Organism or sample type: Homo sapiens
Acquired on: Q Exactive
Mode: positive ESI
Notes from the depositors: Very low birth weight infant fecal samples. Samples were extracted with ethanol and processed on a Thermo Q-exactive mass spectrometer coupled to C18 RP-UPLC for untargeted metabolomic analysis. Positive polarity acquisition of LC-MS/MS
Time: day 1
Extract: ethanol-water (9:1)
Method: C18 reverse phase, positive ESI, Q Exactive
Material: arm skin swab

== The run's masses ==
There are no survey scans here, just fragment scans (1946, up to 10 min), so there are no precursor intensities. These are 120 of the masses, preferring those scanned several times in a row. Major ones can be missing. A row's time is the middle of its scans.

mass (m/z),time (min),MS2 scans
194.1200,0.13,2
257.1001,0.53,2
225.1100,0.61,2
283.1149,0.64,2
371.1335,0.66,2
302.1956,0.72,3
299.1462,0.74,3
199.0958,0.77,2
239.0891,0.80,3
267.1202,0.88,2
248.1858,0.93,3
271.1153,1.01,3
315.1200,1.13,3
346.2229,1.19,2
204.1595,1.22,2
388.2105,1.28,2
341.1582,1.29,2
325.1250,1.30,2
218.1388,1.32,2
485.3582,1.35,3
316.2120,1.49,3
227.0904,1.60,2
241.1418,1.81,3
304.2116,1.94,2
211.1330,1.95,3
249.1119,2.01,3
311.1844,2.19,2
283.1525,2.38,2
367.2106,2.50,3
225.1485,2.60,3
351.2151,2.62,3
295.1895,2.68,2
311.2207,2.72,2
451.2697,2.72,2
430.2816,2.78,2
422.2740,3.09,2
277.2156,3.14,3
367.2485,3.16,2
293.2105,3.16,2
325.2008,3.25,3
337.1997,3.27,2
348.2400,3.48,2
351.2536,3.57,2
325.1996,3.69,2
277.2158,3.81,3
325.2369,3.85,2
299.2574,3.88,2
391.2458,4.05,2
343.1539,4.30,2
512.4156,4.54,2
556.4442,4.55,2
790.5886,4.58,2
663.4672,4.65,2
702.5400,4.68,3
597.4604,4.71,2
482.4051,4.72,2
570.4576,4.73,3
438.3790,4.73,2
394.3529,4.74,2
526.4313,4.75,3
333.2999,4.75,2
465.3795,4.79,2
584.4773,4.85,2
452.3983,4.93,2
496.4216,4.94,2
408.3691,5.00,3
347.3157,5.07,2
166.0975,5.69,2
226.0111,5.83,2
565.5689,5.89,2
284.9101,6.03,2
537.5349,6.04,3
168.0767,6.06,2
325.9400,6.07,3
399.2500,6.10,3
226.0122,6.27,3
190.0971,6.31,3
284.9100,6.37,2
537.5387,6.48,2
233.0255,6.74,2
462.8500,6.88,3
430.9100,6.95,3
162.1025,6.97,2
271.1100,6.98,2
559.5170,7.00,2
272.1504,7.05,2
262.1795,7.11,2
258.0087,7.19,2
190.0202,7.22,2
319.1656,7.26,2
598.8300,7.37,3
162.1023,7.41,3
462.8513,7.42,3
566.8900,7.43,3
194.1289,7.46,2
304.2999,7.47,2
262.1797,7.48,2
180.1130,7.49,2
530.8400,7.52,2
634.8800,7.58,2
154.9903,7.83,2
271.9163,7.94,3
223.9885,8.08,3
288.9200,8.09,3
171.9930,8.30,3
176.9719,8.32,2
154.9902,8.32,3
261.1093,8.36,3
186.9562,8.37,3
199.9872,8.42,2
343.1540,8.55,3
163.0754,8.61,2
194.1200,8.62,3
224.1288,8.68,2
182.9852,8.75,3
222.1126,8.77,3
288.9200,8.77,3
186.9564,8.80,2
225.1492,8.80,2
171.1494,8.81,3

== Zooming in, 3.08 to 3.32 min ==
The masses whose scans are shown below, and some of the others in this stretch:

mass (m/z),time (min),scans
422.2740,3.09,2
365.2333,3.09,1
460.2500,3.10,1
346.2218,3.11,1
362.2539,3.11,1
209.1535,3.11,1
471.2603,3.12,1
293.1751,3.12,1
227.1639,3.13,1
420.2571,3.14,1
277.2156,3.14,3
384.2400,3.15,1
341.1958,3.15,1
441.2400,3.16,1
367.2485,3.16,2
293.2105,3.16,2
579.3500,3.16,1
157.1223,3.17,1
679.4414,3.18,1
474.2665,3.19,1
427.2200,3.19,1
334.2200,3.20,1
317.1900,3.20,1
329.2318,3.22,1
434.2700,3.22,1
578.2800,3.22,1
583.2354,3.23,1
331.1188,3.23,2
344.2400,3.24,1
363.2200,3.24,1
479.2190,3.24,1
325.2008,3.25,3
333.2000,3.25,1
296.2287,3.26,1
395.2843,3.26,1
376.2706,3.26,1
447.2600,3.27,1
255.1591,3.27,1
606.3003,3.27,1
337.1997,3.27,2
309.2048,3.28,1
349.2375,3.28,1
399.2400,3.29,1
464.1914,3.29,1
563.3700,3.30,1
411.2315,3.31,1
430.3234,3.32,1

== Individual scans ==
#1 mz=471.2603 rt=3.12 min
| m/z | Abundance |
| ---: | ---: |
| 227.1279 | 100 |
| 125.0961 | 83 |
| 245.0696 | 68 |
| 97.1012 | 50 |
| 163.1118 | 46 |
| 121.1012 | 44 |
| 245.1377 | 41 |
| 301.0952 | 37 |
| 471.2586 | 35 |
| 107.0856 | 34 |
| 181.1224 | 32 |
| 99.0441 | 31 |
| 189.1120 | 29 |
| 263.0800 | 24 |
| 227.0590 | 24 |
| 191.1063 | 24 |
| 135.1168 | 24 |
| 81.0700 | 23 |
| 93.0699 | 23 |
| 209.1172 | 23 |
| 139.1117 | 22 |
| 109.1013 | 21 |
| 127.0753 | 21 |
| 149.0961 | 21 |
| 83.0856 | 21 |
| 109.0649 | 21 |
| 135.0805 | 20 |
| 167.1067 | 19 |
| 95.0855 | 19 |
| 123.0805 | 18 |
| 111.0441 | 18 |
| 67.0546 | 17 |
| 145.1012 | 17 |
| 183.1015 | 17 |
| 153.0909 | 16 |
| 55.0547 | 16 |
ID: Ion formula probably C24H39O9+. Estimated probability 0.88.
Peaks:
  471.2586: C24H39O9+ precursor
  245.1377: C12H21O5+
  227.1279: C12H19O4+
  209.1172: C12H17O3+
  191.1063: C12H15O2+
  189.1120: C9H17O4+
  183.1015: C10H15O3+
  181.1224: C11H17O2+
  167.1067: C10H15O2+
  163.1118: C11H15O+
  153.0909: C9H13O2+
  149.0961: C10H13O+
  145.1012: C11H13+
  139.1117: C9H15O+
  135.1168: C10H15+
  135.0805: C9H11O+
  127.0753: C7H11O2+
  125.0961: C8H13O+
  123.0805: C8H11O+
  121.1012: C9H13+
  111.0441: C6H7O2+
  109.1013: C8H13+
  109.0649: C7H9O+
  107.0856: C8H11+
  99.0441: C5H7O2+
  97.1012: C7H13+
  95.0855: C7H11+
  93.0699: C7H9+
  83.0856: C6H11+
  81.0700: C6H9+
  67.0546: C5H7+
  55.0547: C4H7+

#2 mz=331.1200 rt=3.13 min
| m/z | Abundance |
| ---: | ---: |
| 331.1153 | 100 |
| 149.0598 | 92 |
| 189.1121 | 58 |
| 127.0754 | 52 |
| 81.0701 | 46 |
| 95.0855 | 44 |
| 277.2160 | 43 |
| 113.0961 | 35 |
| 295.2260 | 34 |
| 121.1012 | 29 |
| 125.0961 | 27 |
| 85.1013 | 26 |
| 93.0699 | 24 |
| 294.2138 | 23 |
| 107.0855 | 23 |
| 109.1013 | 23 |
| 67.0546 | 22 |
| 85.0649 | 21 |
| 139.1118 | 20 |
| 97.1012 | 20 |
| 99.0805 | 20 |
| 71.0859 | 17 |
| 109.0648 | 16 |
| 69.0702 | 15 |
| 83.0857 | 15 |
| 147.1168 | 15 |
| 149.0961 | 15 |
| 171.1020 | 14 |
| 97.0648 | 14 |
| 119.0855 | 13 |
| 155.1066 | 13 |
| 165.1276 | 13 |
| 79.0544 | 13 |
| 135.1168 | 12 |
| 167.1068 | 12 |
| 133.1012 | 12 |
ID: Ion formula probably C18H19O6+. This scan alone may not settle the call. Estimated probability 0.52.
Peaks:
  331.1153: C18H19O6+ precursor
  167.1068: C10H15O2+ (loss of C8H4O4)
  149.0961: C10H13O+ (loss of C8H6O5)
  149.0598: C9H9O2+ (loss of C9H10O4)
  147.1168: C11H15+ (loss of C7H4O6)
  135.1168: C10H15+ (loss of C8H4O6)
  133.1012: C10H13+ (loss of C8H6O6)
  127.0754: C7H11O2+
  125.0961: C8H13O+
  121.1012: C9H13+
  119.0855: C9H11+
  113.0961: C7H13O+
  109.1013: C8H13+
  109.0648: C7H9O+
  107.0855: C8H11+
  99.0805: C6H11O+
  97.1012: C7H13+
  97.0648: C6H9O+
  95.0855: C7H11+
  93.0699: C7H9+
  85.1013: C6H13+
  85.0649: C5H9O+
  83.0857: C6H11+
  81.0701: C6H9+
  79.0544: C6H7+
  71.0859: C5H11+
  69.0702: C5H9+
  67.0546: C5H7+

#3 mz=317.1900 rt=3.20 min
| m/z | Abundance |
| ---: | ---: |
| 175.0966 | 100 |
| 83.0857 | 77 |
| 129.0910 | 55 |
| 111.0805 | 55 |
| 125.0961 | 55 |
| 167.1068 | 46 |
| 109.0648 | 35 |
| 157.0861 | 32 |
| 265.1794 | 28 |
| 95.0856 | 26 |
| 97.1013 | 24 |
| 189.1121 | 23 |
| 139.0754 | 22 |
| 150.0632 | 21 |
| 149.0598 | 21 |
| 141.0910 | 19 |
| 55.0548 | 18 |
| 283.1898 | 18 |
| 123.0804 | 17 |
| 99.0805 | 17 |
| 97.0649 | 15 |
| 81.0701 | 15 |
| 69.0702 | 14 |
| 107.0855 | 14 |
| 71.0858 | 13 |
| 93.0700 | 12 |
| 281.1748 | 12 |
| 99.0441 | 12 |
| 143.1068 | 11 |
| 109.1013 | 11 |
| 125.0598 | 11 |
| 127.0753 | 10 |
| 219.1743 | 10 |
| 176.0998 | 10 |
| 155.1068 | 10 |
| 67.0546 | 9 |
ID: Small ions: 109.1013 C8H13+, 107.0855 C8H11+, 97.1013 C7H13+, 95.0856 C7H11+, 93.0700 C7H9+, 83.0857 C6H11+, 81.0701 C6H9+, 71.0858 C5H11+, 69.0702 C5H9+, 67.0546 C5H7+, 55.0548 C4H7+.

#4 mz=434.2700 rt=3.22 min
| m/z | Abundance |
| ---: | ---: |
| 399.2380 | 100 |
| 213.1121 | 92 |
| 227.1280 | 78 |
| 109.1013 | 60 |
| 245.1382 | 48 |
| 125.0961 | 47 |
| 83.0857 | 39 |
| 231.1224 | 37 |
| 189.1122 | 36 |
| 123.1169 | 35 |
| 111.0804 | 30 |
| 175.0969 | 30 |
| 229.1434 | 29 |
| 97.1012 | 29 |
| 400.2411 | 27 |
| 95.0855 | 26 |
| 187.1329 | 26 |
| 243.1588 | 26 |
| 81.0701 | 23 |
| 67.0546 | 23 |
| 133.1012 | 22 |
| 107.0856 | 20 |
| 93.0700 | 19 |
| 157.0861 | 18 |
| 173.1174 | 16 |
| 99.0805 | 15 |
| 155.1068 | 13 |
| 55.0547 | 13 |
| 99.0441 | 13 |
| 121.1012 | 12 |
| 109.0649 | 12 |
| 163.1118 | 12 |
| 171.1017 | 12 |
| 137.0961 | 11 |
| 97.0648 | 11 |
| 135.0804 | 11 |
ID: Small ions: 133.1012 C10H13+, 123.1169 C9H15+, 121.1012 C9H13+, 109.1013 C8H13+, 107.0856 C8H11+, 97.1012 C7H13+, 95.0855 C7H11+, 93.0700 C7H9+, 83.0857 C6H11+, 81.0701 C6H9+, 67.0546 C5H7+, 55.0547 C4H7+.

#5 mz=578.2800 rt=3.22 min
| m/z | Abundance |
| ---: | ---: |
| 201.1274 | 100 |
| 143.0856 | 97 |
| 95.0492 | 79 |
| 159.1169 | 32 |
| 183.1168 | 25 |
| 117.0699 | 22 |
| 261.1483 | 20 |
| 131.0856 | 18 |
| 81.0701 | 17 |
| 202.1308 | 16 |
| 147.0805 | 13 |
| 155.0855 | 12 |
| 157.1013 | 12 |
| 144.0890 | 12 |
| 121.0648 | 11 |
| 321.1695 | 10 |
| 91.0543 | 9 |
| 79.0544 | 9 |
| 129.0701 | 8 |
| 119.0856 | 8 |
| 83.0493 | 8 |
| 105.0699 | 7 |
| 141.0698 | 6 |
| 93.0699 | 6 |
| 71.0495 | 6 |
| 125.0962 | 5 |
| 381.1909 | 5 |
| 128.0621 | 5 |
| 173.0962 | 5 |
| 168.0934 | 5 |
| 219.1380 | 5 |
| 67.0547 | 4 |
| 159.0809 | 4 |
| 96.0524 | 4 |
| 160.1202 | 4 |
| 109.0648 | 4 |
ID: C26H44NO13+; most likely C26H40O13 as [M+NH4]+. No structure assigned. Estimated probability 0.88.
Peaks:
  381.1909: C20H29O7+ (loss of C6H15NO6)
  321.1695: C18H25O5+
  261.1483: C16H21O3+
  219.1380: C14H19O2+
  201.1274: C14H17O+
  183.1168: C14H15+
  173.0962: C12H13O+
  159.1169: C12H15+
  159.0809: C11H11O+
  157.1013: C12H13+
  155.0855: C12H11+
  147.0805: C10H11O+
  143.0856: C11H11+
  141.0698: C11H9+
  131.0856: C10H11+
  129.0701: C10H9+
  125.0962: C8H13O+
  121.0648: C8H9O+
  119.0856: C9H11+
  117.0699: C9H9+
  105.0699: C8H9+
  95.0492: C6H7O+
  93.0699: C7H9+
  91.0543: C7H7+
  83.0493: C5H7O+
  81.0701: C6H9+
  79.0544: C6H7+
  71.0495: C4H7O+
  67.0547: C5H7+

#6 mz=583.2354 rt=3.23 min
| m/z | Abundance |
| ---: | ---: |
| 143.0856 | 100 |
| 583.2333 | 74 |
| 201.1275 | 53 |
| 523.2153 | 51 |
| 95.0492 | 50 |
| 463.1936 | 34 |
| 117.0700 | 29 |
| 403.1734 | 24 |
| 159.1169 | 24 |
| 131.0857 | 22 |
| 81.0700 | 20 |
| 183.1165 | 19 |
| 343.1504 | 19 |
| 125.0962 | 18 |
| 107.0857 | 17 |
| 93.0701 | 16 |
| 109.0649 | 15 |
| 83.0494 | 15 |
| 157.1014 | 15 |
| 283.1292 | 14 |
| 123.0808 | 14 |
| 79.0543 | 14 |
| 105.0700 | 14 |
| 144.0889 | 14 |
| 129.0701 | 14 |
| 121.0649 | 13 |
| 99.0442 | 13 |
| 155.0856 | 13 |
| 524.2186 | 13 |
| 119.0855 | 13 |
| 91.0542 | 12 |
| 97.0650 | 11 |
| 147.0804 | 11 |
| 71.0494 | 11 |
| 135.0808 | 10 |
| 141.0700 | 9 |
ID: Elutes with scan 5, and the two masses fit one molecule, C26H40O13, as [M+NH4]+ there and [M+Na]+ here. That would make the ion C26H40NaO13+.
Peaks:
  583.2333: C26H40NaO13+ precursor
  523.2153: C24H36NaO11+ (loss of C2H4O2)
  403.1734: C20H28NaO7+ (loss of C6H12O6)
  343.1504: C18H24NaO5+
  283.1292: C16H20NaO3+
  201.1275: C14H17O+
  183.1165: C14H15+
  159.1169: C12H15+
  157.1014: C12H13+
  155.0856: C12H11+
  147.0804: C10H11O+
  143.0856: C11H11+
  141.0700: C11H9+
  135.0808: C9H11O+
  131.0857: C10H11+
  129.0701: C10H9+
  125.0962: C8H13O+
  123.0808: C8H11O+
  121.0649: C8H9O+
  119.0855: C9H11+
  117.0700: C9H9+
  109.0649: C7H9O+
  107.0857: C8H11+
  105.0700: C8H9+
  99.0442: C5H7O2+
  97.0650: C6H9O+
  95.0492: C6H7O+
  93.0701: C7H9+
  91.0542: C7H7+
  83.0494: C5H7O+
  81.0700: C6H9+
  79.0543: C6H7+
  71.0494: C4H7O+

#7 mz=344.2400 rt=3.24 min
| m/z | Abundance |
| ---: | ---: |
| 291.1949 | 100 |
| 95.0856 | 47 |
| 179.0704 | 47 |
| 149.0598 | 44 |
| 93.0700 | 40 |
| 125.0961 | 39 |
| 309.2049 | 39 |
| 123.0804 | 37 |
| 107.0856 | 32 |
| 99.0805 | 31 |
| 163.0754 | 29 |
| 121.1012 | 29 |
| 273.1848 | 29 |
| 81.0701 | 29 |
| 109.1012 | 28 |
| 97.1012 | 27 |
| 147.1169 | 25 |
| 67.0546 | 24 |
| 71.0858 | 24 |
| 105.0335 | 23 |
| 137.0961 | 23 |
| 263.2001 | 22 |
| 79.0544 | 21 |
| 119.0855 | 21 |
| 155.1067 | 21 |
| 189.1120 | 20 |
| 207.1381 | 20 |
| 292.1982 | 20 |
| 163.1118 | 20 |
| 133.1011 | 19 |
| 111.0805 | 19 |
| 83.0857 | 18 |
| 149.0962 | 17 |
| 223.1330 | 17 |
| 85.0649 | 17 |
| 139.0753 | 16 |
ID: Small ions: 147.1169 C11H15+, 133.1011 C10H13+, 121.1012 C9H13+, 119.0855 C9H11+, 109.1012 C8H13+, 107.0856 C8H11+, 97.1012 C7H13+, 95.0856 C7H11+, 93.0700 C7H9+, 83.0857 C6H11+, 81.0701 C6H9+, 79.0544 C6H7+, 71.0858 C5H11+, 67.0546 C5H7+.

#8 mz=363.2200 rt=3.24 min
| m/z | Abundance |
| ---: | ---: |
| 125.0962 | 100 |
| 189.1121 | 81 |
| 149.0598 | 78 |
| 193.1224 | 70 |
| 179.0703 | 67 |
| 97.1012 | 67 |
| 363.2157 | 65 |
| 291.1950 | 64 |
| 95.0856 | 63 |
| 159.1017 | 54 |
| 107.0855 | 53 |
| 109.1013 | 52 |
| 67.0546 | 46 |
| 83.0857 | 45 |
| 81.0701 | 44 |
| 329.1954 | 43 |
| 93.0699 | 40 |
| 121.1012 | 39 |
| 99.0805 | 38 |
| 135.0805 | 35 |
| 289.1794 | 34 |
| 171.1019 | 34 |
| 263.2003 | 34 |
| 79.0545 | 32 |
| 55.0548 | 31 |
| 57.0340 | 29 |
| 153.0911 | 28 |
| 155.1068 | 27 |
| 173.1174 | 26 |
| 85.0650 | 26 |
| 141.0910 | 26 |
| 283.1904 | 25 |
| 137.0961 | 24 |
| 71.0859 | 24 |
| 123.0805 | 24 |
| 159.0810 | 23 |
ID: Small ions: 121.1012 C9H13+, 109.1013 C8H13+, 107.0855 C8H11+, 97.1012 C7H13+, 95.0856 C7H11+, 93.0699 C7H9+, 83.0857 C6H11+, 81.0701 C6H9+, 79.0545 C6H7+, 71.0859 C5H11+, 67.0546 C5H7+, 57.0340 C3H5O+, 55.0548 C4H7+. Formula candidates: C18H35O5S+ 0.13.

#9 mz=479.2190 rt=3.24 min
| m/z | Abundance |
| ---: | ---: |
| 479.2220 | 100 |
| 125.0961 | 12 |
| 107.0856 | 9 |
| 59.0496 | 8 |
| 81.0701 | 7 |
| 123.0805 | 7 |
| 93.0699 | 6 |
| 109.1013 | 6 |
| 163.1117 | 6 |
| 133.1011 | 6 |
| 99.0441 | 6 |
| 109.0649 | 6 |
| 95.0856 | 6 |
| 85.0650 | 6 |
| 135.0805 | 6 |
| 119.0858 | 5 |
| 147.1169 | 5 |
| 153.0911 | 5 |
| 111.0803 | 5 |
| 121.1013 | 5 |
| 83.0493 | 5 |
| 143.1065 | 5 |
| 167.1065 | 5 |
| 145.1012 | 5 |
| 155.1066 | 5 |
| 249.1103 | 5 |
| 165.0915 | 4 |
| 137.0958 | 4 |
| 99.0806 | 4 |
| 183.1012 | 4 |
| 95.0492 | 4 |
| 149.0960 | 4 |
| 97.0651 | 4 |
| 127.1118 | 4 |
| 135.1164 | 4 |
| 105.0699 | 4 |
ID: Small ions: 147.1169 C11H15+, 145.1012 C11H13+, 135.1164 C10H15+, 133.1011 C10H13+, 121.1013 C9H13+, 119.0858 C9H11+, 109.1013 C8H13+, 107.0856 C8H11+, 105.0699 C8H9+, 97.0651 C6H9O+, 95.0856 C7H11+, 93.0699 C7H9+, 81.0701 C6H9+, 59.0496 C3H7O+. Formula candidates: C32H31O4+ 0.10.

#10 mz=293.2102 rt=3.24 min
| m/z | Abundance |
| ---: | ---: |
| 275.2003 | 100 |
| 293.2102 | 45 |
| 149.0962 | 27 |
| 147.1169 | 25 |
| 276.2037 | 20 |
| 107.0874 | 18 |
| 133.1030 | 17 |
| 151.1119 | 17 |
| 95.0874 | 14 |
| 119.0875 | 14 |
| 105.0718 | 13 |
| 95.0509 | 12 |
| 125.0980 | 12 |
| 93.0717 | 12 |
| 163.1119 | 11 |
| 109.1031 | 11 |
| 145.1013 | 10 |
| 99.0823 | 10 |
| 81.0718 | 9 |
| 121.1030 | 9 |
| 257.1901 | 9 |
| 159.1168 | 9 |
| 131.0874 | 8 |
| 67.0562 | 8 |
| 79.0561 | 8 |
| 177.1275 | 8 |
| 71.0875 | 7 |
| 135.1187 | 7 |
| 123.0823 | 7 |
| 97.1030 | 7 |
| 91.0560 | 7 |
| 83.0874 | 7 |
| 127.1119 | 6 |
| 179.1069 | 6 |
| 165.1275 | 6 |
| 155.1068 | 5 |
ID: Composition C18H29O3+; not identified further. This scan alone may not settle the call. Estimated probability 0.98.
Peaks:
  293.2102: C18H29O3+ precursor
  275.2003: C18H27O2+ (loss of H2O)
  257.1901: C18H25O+ (loss of 2 H2O)
  179.1069: C11H15O2+ (loss of C7H14O)
  177.1275: C12H17O+ (loss of C6H12O2)
  165.1275: C11H17O+ (loss of C7H12O2)
  163.1119: C11H15O+ (loss of C7H14O2)
  159.1168: C12H15+ (loss of C6H14O3)
  155.1068: C9H15O2+ (loss of C9H14O)
  151.1119: C10H15O+ (loss of C8H14O2)
  149.0962: C10H13O+ (loss of C8H16O2)
  147.1169: C11H15+ (loss of C7H14O3)
  145.1013: C11H13+ (loss of C7H16O3)
  127.1119: C8H15O+ (loss of C10H14O2)

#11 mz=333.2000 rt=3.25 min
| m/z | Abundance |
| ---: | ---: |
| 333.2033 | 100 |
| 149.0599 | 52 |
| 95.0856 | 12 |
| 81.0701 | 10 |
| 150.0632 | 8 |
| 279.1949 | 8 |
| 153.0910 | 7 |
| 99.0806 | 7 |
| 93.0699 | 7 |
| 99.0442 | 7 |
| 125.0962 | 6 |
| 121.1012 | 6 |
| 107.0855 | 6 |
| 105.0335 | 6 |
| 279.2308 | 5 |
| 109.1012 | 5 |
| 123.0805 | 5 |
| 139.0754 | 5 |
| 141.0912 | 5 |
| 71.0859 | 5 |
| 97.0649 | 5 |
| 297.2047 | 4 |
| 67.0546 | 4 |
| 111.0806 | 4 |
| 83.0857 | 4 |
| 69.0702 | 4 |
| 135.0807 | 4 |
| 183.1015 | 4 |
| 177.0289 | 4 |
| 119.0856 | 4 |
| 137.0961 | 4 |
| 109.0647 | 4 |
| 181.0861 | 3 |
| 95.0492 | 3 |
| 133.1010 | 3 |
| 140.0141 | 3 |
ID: Small ions: 133.1010 C10H13+, 121.1012 C9H13+, 119.0856 C9H11+, 109.1012 C8H13+, 107.0855 C8H11+, 95.0856 C7H11+, 93.0699 C7H9+, 83.0857 C6H11+, 81.0701 C6H9+, 71.0859 C5H11+, 69.0702 C5H9+, 67.0546 C5H7+. Formula candidates: C15H29N2O6+ 0.09.

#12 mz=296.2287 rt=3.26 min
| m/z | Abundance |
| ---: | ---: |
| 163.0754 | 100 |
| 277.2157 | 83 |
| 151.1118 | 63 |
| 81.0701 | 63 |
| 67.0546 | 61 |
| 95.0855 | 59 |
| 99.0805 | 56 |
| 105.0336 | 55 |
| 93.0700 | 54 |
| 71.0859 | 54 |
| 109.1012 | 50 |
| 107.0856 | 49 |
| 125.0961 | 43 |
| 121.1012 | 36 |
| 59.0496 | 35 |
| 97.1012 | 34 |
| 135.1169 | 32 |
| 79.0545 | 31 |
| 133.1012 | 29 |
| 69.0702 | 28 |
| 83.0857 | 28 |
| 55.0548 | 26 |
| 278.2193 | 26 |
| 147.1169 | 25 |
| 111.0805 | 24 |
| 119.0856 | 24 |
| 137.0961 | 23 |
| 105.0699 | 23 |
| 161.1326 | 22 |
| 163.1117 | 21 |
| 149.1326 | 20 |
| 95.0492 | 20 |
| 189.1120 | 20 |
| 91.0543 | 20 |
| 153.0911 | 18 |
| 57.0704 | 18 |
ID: Ion formula probably C18H31O3+. The selected precursor is its M+1 isotope peak. Estimated probability 0.82.

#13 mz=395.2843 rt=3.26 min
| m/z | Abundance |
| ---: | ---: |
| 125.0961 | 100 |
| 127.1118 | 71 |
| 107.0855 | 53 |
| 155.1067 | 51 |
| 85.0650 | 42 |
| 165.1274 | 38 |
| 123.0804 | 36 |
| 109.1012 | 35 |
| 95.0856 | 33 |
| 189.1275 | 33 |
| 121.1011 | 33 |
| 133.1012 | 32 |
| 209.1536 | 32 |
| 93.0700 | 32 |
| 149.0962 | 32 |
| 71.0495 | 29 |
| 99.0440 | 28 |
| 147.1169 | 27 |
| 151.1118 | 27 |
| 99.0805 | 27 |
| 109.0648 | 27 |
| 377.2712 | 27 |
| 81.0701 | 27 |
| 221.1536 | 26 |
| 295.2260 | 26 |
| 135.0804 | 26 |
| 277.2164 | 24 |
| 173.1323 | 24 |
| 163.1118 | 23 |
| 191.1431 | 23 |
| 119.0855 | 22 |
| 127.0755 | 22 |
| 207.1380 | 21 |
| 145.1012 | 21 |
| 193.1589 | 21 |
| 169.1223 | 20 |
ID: Small ions: 173.1323 C13H17+, 147.1169 C11H15+, 145.1012 C11H13+, 133.1012 C10H13+, 121.1011 C9H13+, 119.0855 C9H11+, 109.1012 C8H13+, 107.0855 C8H11+, 95.0856 C7H11+, 93.0700 C7H9+, 81.0701 C6H9+, 71.0495 C4H7O+. Formula candidates: C20H43O5S+ 0.12.

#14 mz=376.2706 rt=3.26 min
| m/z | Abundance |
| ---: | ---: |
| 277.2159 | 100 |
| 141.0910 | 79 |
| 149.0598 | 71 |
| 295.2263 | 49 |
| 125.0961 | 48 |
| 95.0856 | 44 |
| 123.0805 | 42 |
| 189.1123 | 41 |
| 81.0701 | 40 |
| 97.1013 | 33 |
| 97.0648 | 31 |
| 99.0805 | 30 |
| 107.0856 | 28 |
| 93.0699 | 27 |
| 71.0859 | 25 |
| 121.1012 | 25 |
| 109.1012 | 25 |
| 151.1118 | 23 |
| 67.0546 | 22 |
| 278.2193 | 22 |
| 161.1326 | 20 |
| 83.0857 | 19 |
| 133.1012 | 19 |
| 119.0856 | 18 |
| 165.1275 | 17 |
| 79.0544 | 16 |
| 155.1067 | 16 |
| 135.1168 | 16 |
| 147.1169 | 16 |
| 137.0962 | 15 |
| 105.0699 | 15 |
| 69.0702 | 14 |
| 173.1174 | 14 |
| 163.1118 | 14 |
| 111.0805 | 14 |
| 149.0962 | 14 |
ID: C19H38NO6+; most likely C19H34O6 as [M+NH4]+. No structure assigned. Estimated probability 0.73.
Peaks:
  295.2263: C18H31O3+
  277.2159: C18H29O2+
  189.1123: C9H17O4+ (loss of C10H21NO2)
  173.1174: C9H17O3+
  165.1275: C11H17O+
  163.1118: C11H15O+
  161.1326: C12H17+
  155.1067: C9H15O2+
  151.1118: C10H15O+
  149.0962: C10H13O+
  149.0598: C9H9O2+
  147.1169: C11H15+
  141.0910: C8H13O2+
  137.0962: C9H13O+
  135.1168: C10H15+
  133.1012: C10H13+
  125.0961: C8H13O+
  123.0805: C8H11O+
  121.1012: C9H13+
  119.0856: C9H11+
  111.0805: C7H11O+
  109.1012: C8H13+
  107.0856: C8H11+
  105.0699: C8H9+
  99.0805: C6H11O+
  97.1013: C7H13+
  97.0648: C6H9O+
  95.0856: C7H11+
  93.0699: C7H9+
  83.0857: C6H11+
  81.0701: C6H9+
  79.0544: C6H7+
  71.0859: C5H11+
  69.0702: C5H9+
  67.0546: C5H7+

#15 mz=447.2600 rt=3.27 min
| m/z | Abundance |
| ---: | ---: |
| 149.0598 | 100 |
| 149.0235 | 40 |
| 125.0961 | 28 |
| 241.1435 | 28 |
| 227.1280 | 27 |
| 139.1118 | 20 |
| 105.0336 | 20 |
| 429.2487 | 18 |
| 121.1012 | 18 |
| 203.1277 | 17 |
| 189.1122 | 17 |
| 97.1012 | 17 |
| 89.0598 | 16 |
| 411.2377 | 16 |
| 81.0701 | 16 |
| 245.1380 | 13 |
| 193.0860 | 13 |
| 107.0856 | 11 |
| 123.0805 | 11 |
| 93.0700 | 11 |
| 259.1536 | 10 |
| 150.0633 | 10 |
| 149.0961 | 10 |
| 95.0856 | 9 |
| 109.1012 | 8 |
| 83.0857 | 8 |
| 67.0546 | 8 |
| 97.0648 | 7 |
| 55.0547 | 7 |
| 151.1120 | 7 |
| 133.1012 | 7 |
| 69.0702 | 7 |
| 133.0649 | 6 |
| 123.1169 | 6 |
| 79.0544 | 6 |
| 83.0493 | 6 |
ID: Ion formula probably C22H39O9+.
Peaks:
  429.2487: C22H37O8+ (loss of H2O)
  411.2377: C22H35O7+ (loss of 2 H2O)
  259.1536: C13H23O5+ (loss of C9H16O4)
  245.1380: C12H21O5+
  241.1435: C13H21O4+
  227.1280: C12H19O4+
  203.1277: C10H19O4+
  193.0860: C11H13O3+
  189.1122: C9H17O4+
  151.1120: C10H15O+
  149.0961: C10H13O+
  149.0598: C9H9O2+
  149.0235: C8H5O3+
  139.1118: C9H15O+
  133.1012: C10H13+
  133.0649: C9H9O+
  125.0961: C8H13O+
  123.1169: C9H15+
  123.0805: C8H11O+
  121.1012: C9H13+
  109.1012: C8H13+
  107.0856: C8H11+
  105.0336: C7H5O+
  97.1012: C7H13+
  97.0648: C6H9O+
  95.0856: C7H11+
  93.0700: C7H9+
  89.0598: C4H9O2+
  83.0857: C6H11+
  83.0493: C5H7O+
  81.0701: C6H9+
  79.0544: C6H7+
  69.0702: C5H9+
  67.0546: C5H7+
  55.0547: C4H7+

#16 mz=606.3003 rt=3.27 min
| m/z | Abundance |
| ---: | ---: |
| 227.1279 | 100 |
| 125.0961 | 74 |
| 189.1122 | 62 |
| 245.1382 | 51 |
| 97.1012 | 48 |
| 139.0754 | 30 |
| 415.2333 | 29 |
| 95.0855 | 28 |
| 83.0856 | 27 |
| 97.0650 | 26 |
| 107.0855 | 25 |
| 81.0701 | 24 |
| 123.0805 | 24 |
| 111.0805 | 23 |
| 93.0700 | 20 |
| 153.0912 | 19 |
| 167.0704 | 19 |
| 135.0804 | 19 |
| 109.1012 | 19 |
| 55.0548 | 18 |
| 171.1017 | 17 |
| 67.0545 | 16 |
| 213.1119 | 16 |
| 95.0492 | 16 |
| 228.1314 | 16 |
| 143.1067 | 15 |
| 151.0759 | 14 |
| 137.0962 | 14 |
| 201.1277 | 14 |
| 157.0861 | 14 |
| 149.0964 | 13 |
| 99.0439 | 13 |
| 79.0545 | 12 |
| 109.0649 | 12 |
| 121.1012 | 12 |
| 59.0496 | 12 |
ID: Small ions: 121.1012 C9H13+, 109.1012 C8H13+, 107.0855 C8H11+, 97.1012 C7H13+, 95.0855 C7H11+, 93.0700 C7H9+, 83.0856 C6H11+, 81.0701 C6H9+, 79.0545 C6H7+, 67.0545 C5H7+, 59.0496 C3H7O+, 55.0548 C4H7+.

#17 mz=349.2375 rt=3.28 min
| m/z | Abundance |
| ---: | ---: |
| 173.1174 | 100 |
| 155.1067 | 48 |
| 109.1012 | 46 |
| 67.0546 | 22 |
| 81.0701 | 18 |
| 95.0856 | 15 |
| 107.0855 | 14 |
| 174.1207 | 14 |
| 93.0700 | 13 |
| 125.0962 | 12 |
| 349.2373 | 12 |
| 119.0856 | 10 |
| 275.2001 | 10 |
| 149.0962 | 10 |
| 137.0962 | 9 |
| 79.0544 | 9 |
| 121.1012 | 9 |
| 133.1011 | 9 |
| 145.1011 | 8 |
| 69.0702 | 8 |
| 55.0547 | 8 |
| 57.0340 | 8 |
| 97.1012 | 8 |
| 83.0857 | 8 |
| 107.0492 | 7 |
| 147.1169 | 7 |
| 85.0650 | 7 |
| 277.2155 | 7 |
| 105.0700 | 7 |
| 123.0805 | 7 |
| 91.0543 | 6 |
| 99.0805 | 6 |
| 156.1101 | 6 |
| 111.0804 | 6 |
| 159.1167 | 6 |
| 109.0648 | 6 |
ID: Composition C21H33O4+; not identified further. This scan alone may not settle the call. Estimated probability 0.93.
Peaks:
  349.2373: C21H33O4+ precursor
  277.2155: C18H29O2+ (loss of C3H4O2)
  275.2001: C18H27O2+ (loss of C3H6O2)
  173.1174: C9H17O3+ (loss of C12H16O)
  159.1167: C12H15+ (loss of C9H18O4)
  155.1067: C9H15O2+ (loss of C12H18O2)
  149.0962: C10H13O+
  147.1169: C11H15+
  145.1011: C11H13+
  137.0962: C9H13O+
  133.1011: C10H13+
  125.0962: C8H13O+
  123.0805: C8H11O+
  121.1012: C9H13+
  119.0856: C9H11+
  111.0804: C7H11O+
  109.1012: C8H13+
  109.0648: C7H9O+
  107.0855: C8H11+
  107.0492: C7H7O+
  105.0700: C8H9+
  99.0805: C6H11O+
  97.1012: C7H13+
  95.0856: C7H11+
  93.0700: C7H9+
  91.0543: C7H7+
  85.0650: C5H9O+
  83.0857: C6H11+
  81.0701: C6H9+
  79.0544: C6H7+
  69.0702: C5H9+
  67.0546: C5H7+
  57.0340: C3H5O+
  55.0547: C4H7+

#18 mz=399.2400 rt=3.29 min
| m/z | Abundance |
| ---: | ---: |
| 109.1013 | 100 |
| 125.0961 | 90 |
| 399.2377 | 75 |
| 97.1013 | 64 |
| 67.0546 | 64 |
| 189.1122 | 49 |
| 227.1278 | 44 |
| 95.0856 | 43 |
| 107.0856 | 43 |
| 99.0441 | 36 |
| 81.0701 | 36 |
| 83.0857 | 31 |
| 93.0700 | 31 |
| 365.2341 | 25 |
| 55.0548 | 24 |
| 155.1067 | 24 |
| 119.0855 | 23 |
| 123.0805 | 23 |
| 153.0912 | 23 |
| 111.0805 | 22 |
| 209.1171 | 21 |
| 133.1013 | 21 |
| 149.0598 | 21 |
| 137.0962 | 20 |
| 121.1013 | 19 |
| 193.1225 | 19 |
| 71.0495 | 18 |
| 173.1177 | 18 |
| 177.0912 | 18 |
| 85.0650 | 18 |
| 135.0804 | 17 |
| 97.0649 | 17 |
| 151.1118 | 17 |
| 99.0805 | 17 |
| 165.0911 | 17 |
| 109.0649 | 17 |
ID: C21H35O7+; most likely C21H34O7 as [M+H]+. No structure assigned. Estimated probability 0.86.
Peaks:
  399.2377: C21H35O7+ precursor
  227.1278: C12H19O4+ (loss of C9H16O3)
  209.1171: C12H17O3+ (loss of C9H18O4)
  193.1225: C12H17O2+
  189.1122: C9H17O4+
  177.0912: C11H13O2+
  173.1177: C9H17O3+
  165.0911: C10H13O2+
  155.1067: C9H15O2+
  153.0912: C9H13O2+
  151.1118: C10H15O+
  149.0598: C9H9O2+
  137.0962: C9H13O+
  135.0804: C9H11O+
  133.1013: C10H13+
  125.0961: C8H13O+
  123.0805: C8H11O+
  121.1013: C9H13+
  119.0855: C9H11+
  111.0805: C7H11O+
  109.1013: C8H13+
  109.0649: C7H9O+
  107.0856: C8H11+
  99.0805: C6H11O+
  99.0441: C5H7O2+
  97.1013: C7H13+
  97.0649: C6H9O+
  95.0856: C7H11+
  93.0700: C7H9+
  85.0650: C5H9O+
  83.0857: C6H11+
  81.0701: C6H9+
  71.0495: C4H7O+
  67.0546: C5H7+
  55.0548: C4H7+

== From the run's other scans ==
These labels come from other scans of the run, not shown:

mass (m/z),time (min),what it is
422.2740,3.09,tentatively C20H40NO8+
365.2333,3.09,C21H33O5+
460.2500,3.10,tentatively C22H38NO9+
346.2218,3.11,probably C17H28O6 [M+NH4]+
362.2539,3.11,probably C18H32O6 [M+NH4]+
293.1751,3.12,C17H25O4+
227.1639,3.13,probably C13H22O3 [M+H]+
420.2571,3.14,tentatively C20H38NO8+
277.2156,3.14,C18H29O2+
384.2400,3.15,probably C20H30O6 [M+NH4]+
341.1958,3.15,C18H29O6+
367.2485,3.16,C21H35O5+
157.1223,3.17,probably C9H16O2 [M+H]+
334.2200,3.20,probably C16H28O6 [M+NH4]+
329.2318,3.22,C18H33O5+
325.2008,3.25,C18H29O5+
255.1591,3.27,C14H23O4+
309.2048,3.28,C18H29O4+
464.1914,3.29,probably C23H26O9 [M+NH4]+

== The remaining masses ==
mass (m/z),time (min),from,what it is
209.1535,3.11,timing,probably [M+H-H2O]+ of the molecule that gives 227.1639 (C13H22O3)
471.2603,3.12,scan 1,tentatively C24H39O9+
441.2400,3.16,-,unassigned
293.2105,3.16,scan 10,probably C18H29O3+
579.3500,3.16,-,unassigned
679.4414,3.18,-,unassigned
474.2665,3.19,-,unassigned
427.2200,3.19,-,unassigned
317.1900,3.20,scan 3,unassigned
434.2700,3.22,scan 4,unassigned
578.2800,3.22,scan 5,probably C26H40O13 [M+NH4]+
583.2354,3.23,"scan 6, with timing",probably [M+Na]+ of the molecule that gives 578.2800 (C26H40O13)
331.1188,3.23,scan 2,tentatively C18H19O6+
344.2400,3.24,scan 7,unassigned
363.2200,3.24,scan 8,unassigned
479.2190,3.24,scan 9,unassigned
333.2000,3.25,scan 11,unassigned
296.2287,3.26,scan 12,perhaps an isotope peak of C18H31O3+
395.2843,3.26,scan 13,unassigned
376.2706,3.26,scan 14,probably C19H34O6 [M+NH4]+
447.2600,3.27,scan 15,tentatively C22H39O9+
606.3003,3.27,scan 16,unassigned
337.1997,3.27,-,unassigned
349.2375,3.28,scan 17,probably C21H33O4+
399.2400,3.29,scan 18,probably C21H34O7 [M+H]+
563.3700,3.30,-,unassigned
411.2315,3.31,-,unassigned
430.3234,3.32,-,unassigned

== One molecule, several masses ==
- At 3.13 min, 2 masses probably come from one molecule, C13H22O3: 227.1639 [M+H]+ and 209.1535 [M+H-H2O]+.
- At 3.22 min, 2 masses probably come from one molecule, C26H40O13: 578.2800 [M+NH4]+ and 583.2354 [M+Na]+.